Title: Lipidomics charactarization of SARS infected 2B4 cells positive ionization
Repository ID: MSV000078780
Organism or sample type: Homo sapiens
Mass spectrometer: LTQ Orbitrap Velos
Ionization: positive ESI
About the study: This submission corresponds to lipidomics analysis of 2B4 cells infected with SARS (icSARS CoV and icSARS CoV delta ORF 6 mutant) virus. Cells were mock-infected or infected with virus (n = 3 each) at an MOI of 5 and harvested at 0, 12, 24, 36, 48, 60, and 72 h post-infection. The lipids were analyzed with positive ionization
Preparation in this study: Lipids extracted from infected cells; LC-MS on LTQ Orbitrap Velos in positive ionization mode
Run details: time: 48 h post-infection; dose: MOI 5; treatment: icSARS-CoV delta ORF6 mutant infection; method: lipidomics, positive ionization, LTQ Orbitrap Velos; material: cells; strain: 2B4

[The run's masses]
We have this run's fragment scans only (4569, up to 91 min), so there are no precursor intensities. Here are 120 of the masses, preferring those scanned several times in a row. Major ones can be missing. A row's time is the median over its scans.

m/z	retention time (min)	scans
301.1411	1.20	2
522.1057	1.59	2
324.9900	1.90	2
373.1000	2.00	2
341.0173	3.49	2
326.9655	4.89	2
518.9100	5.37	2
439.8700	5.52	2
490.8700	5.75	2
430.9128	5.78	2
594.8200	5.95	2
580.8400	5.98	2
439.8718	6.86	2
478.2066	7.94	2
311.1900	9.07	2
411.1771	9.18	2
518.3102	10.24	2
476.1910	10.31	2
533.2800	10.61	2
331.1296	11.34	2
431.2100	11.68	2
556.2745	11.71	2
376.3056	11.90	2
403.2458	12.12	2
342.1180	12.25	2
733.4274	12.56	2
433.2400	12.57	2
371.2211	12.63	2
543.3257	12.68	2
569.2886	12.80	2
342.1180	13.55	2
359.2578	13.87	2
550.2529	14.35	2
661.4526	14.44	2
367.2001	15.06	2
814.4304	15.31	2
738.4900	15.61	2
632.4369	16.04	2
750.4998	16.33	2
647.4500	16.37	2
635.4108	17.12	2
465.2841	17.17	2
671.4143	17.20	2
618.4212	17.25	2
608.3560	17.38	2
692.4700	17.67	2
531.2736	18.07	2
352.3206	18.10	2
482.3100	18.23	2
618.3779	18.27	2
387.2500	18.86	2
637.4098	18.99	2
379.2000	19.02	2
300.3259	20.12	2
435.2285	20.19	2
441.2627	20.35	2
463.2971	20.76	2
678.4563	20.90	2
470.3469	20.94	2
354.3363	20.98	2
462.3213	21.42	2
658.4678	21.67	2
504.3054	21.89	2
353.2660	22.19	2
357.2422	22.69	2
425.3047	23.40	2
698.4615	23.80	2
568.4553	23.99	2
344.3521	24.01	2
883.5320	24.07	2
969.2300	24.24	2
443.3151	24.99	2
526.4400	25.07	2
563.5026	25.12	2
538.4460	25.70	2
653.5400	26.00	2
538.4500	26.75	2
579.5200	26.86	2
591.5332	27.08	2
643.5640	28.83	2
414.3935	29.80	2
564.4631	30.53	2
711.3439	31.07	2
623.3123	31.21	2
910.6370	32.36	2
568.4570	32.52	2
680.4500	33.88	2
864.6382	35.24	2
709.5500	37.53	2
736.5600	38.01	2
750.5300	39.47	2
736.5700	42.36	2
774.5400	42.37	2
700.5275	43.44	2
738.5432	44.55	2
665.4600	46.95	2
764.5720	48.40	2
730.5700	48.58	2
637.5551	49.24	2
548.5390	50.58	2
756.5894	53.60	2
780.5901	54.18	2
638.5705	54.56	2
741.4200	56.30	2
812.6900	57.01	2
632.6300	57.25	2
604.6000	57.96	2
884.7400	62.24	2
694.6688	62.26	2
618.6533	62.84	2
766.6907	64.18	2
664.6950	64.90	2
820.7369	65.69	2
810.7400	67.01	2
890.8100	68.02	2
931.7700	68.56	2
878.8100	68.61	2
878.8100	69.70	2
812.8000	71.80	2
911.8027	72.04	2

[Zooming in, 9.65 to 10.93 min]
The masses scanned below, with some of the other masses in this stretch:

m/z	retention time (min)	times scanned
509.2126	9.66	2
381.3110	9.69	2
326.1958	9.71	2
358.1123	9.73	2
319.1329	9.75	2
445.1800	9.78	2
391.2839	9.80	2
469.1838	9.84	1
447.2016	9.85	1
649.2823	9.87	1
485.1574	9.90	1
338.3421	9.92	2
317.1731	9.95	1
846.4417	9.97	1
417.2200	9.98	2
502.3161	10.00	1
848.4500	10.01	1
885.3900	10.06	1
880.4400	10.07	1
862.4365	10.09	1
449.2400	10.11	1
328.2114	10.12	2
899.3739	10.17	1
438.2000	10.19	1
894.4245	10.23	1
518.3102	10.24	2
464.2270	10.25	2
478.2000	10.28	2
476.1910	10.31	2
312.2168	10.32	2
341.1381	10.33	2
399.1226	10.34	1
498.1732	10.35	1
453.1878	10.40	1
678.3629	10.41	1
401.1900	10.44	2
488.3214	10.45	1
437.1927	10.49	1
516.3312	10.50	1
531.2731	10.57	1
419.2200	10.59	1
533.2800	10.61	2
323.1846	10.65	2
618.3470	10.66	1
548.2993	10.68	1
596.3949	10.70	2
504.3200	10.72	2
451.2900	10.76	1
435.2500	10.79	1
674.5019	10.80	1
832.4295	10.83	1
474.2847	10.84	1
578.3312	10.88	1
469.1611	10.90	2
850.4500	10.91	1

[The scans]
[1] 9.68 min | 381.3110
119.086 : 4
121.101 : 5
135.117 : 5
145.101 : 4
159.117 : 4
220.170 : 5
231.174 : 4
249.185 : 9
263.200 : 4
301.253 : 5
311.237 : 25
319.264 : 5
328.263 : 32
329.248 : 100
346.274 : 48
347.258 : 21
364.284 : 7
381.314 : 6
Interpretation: Losses from the precursor: H2O + NH3 to 346.274. Formula candidates: C22H41N2O3+, score 0.61. Top candidate: [M+H]+ of C22H40N2O3. Assuming C22H41N2O3+: assigned ions: 364.284 C22H38NO3+, 346.274 C22H36NO2+, 328.263 C22H34NO+, 319.264 C21H35O2+, 301.253 C21H33O+, 263.200 C17H27O2+, 249.185 C16H25O2+, 220.170 C14H22NO+, 145.101 C11H13+, 135.117 C10H15+, 121.101 C9H13+.

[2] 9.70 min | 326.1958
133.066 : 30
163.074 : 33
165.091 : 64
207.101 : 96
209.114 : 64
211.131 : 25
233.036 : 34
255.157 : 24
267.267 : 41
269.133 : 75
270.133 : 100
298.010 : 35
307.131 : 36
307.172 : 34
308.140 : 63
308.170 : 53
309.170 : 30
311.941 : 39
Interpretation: Tentative composition C17H28NO5+.

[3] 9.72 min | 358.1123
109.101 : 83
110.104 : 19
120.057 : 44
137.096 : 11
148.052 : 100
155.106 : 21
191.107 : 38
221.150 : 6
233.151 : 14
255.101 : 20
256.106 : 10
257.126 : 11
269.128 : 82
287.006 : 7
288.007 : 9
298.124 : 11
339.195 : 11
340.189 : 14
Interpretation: Low-mass fragments fit 109.101 C8H13+.

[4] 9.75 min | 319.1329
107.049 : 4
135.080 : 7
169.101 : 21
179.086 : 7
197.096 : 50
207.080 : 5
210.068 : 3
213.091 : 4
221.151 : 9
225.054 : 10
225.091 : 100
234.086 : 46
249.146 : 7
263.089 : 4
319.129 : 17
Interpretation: Likely formula C21H18O3 ([M+H]+, ion C21H19O3+). Confidence 0.77.
Peak assignments:
319.129 precursor
225.091 C15H13O2+ (loss of C6H6O)
225.054 C14H9O3+ (loss of C7H10)
207.080 C15H11O+
197.096 C14H13O+
179.086 C14H11+
169.101 C13H13+
135.080 C9H11O+

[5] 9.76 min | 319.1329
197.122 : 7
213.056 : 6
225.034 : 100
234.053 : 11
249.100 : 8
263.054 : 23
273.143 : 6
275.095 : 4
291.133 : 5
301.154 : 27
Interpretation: Tentative composition C21H19O3+. This scan alone may not settle the call. Much of the strong signal is not assigned to this ion.

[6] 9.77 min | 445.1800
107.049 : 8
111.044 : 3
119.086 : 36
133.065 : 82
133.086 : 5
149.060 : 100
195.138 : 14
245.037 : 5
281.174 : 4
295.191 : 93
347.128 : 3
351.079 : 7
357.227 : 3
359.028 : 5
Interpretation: Low-mass fragments fit 119.086 C9H11+, 107.049 C7H7O+. Formula candidates: C19H29N2O10+, score 0.24.

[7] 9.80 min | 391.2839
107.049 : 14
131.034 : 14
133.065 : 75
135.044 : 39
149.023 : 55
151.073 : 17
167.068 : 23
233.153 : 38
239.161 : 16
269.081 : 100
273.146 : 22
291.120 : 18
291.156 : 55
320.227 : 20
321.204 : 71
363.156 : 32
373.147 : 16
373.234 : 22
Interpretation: Tentative composition C24H39O4+.

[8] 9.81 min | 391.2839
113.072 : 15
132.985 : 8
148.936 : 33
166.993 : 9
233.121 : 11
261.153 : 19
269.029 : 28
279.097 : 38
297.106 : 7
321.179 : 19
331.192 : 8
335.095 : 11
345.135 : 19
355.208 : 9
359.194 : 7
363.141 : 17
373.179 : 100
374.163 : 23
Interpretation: Tentative composition C24H39O4+. Much of the strong signal is not assigned to this ion.

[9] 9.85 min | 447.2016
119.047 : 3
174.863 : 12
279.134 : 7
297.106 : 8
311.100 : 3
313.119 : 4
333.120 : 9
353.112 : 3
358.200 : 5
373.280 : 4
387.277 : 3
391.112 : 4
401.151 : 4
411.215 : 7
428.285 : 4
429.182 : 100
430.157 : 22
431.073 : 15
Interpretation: Tentative composition C24H31O8+. This scan alone may not settle the call. Much of the strong signal is not assigned to this ion.

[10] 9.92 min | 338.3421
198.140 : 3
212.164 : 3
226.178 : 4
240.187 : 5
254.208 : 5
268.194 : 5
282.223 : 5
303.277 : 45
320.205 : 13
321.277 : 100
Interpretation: Composition C22H44NO+; not identified further. This scan alone may not settle the call. Much of the strong signal is not assigned to this ion.

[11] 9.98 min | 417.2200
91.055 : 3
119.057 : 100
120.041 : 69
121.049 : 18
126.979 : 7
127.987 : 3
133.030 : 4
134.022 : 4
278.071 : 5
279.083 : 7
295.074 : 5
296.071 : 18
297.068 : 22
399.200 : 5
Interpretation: Tentative composition C23H33N2O3S+. This scan alone may not settle the call. Much of the strong signal is not assigned to this ion.

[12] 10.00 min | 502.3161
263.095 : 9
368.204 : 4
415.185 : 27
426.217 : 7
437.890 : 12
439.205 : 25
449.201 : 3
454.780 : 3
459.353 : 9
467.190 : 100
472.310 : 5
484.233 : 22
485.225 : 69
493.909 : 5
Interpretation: Composition C29H44NO6+; not identified further. This scan alone may not settle the call. Much of the strong signal is not assigned to this ion.

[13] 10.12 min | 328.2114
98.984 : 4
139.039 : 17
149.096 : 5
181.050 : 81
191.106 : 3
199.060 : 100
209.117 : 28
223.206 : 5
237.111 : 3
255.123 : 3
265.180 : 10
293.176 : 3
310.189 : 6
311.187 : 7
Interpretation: Likely formula C17H26O5 ([M+NH4]+, ion C17H30NO5+). Confidence 0.86.
Peak assignments:
311.187 C17H27O5+ (loss of NH3)
265.180 C16H25O3+ (loss of CH5NO2)
223.206 C15H27O+
209.117 C12H17O3+
199.060 C9H11O5+
149.096 C10H13O+
139.039 C7H7O3+

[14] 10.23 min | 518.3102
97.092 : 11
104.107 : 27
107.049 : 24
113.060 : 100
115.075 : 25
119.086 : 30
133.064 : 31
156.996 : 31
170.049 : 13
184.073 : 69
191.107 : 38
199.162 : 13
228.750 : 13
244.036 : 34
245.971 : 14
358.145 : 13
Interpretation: Low-mass fragments fit 119.086 C9H11+, 115.075 C6H11O2+, 113.060 C6H9O2+, 107.049 C7H7O+, 104.107 C5H14NO+. Often a marker: 104.107 (choline); isomers are possible.

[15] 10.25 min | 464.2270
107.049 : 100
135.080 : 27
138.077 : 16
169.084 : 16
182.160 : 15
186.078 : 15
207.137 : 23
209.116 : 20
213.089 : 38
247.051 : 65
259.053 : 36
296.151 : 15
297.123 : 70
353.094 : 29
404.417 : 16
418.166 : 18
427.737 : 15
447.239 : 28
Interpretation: Tentative composition C24H34NO8+. This ion alone may not settle the call.

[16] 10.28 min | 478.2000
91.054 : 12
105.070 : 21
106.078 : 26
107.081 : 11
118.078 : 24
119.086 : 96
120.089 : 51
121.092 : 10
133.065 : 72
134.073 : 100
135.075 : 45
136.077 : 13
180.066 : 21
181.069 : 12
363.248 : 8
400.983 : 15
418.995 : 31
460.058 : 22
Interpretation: Low-mass fragments fit 119.086 C9H11+, 105.070 C8H9+, 91.054 C7H7+.

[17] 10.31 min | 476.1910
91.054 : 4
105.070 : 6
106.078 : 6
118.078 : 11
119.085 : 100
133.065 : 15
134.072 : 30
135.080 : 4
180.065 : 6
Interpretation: Tentative composition C24H30NO9+. This scan alone may not settle the call. Confidence 0.75.
Peak assignments:
180.065 C9H10NO3+
134.072 C9H10O+•
133.065 C9H9O+
119.085 C9H11+
118.078 C9H10+•
105.070 C8H9+
91.054 C7H7+

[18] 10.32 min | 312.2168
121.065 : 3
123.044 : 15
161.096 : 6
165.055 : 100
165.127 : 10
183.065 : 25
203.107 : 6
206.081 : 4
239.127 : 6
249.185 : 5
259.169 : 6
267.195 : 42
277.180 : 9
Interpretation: Likely formula C17H26O4 ([M+NH4]+, ion C17H30NO4+). Confidence 0.88.
Peak assignments:
277.180 C17H25O3+ (loss of H2O + NH3)
267.195 C16H27O3+ (loss of CH3NO)
259.169 C17H23O2+ (loss of 2 H2O + NH3)
249.185 C16H25O2+ (loss of CH5NO2)
239.127 C13H19O4+ (loss of C4H11N)
183.065 C9H11O4+
165.127 C11H17O+
165.055 C9H9O3+
161.096 C11H13O+
123.044 C7H7O2+

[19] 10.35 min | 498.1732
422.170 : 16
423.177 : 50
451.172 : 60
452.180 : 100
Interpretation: Tentative composition C24H29NNaO9+. This ion alone may not settle the call.

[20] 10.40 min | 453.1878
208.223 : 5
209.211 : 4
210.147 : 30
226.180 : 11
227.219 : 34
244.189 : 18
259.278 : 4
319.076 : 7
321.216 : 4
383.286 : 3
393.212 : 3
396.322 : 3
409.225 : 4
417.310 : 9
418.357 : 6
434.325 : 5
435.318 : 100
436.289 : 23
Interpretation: Composition C24H30NaO7+; not identified further. This ion alone may not settle the call. Much of the strong signal is not assigned to this ion.

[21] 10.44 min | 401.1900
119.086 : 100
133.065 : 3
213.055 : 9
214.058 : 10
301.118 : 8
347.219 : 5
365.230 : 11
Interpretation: Low-mass fragments fit 119.086 C9H11+. Formula candidates: C18H29N2O8+, score 0.09.

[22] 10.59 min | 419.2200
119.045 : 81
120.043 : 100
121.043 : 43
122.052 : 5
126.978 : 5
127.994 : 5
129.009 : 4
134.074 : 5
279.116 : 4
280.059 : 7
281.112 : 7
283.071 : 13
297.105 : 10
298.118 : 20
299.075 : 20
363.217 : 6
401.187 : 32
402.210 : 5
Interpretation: Unassigned.

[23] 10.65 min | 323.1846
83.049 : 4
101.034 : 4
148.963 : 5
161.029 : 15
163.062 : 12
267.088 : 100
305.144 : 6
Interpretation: Tentative composition C18H27O5+. This scan alone may not settle the call. Much of the strong signal is not assigned to this ion.

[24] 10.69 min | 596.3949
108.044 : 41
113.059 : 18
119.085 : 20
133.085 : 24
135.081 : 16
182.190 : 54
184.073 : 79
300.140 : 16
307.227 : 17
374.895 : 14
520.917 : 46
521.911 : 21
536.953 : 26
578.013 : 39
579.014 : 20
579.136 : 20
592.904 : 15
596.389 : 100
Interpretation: Low-mass fragments fit 135.081 C9H11O+, 119.085 C9H11+, 108.044 C6H6NO+.

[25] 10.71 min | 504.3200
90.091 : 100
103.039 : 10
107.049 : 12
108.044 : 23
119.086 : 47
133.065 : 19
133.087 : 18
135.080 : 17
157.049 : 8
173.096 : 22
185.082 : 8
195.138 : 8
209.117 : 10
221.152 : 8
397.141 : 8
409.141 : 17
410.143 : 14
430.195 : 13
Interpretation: Low-mass fragments fit 135.080 C9H11O+, 133.087 C6H13O3+, 119.086 C9H11+, 108.044 C6H6NO+, 103.039 C4H7O3+, 90.091 C4H12NO+. Often a marker: 133.087 (polyethylene glycol unit); isomers are possible.

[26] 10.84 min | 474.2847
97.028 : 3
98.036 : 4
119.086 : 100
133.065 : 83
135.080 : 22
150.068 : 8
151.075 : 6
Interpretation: Formula candidates: C27H40NO6+, score 0.80. Assuming C27H40NO6+: assigned product ions: 151.075 C9H11O2+, 135.080 C9H11O+, 133.065 C9H9O+, 119.086 C9H11+.

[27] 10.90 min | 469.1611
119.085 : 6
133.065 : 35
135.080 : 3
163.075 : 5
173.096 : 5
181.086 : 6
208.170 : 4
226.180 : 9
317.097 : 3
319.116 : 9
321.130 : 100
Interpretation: Low-mass fragments fit 119.085 C9H11+. Formula candidates: C24H25N2O8+, score 0.09.

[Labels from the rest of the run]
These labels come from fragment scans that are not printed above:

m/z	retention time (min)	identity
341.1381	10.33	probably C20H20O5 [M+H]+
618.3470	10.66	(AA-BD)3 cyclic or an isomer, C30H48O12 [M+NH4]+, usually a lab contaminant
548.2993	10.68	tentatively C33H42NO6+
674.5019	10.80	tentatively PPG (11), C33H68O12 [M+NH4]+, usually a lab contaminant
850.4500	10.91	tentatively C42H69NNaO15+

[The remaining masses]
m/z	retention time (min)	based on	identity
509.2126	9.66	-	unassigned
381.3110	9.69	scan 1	unassigned
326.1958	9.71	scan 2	tentatively C17H28NO5+
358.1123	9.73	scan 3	unassigned
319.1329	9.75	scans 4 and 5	probably C21H18O3 [M+H]+
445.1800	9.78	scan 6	unassigned
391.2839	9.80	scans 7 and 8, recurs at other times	tentatively C24H39O4+ (perhaps background, or a peak's tail)
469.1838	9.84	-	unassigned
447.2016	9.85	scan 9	tentatively C24H31O8+ (the spectrum may be mixed)
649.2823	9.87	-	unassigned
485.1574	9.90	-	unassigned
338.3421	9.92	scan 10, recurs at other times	probably C22H44NO+ (the spectrum may be mixed) (perhaps background, or a peak's tail)
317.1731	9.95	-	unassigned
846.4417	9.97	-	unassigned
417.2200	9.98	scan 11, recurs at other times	tentatively C23H33N2O3S+ (the spectrum may be mixed) (perhaps background, or a peak's tail)
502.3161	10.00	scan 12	probably C29H44NO6+ (the spectrum may be mixed)
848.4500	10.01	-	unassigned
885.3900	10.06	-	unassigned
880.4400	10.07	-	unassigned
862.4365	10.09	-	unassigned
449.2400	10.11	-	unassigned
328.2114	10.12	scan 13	probably C17H26O5 [M+NH4]+
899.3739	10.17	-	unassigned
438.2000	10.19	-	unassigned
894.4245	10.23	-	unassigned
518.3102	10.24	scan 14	unassigned
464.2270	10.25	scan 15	tentatively C24H34NO8+
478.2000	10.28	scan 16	unassigned
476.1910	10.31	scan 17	tentatively C24H30NO9+
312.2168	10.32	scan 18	probably C17H26O4 [M+NH4]+
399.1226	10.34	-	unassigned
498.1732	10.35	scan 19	tentatively C24H29NNaO9+
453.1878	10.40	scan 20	probably C24H30NaO7+ (the spectrum may be mixed)
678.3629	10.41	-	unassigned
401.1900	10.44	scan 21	unassigned
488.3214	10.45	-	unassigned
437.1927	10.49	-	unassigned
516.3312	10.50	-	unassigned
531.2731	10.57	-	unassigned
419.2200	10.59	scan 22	unassigned
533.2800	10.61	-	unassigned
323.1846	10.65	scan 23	tentatively C18H27O5+ (the spectrum may be mixed)
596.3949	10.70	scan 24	unassigned
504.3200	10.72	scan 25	unassigned
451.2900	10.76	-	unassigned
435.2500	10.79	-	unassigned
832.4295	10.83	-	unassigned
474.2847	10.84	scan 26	unassigned
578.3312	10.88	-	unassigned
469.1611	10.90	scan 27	unassigned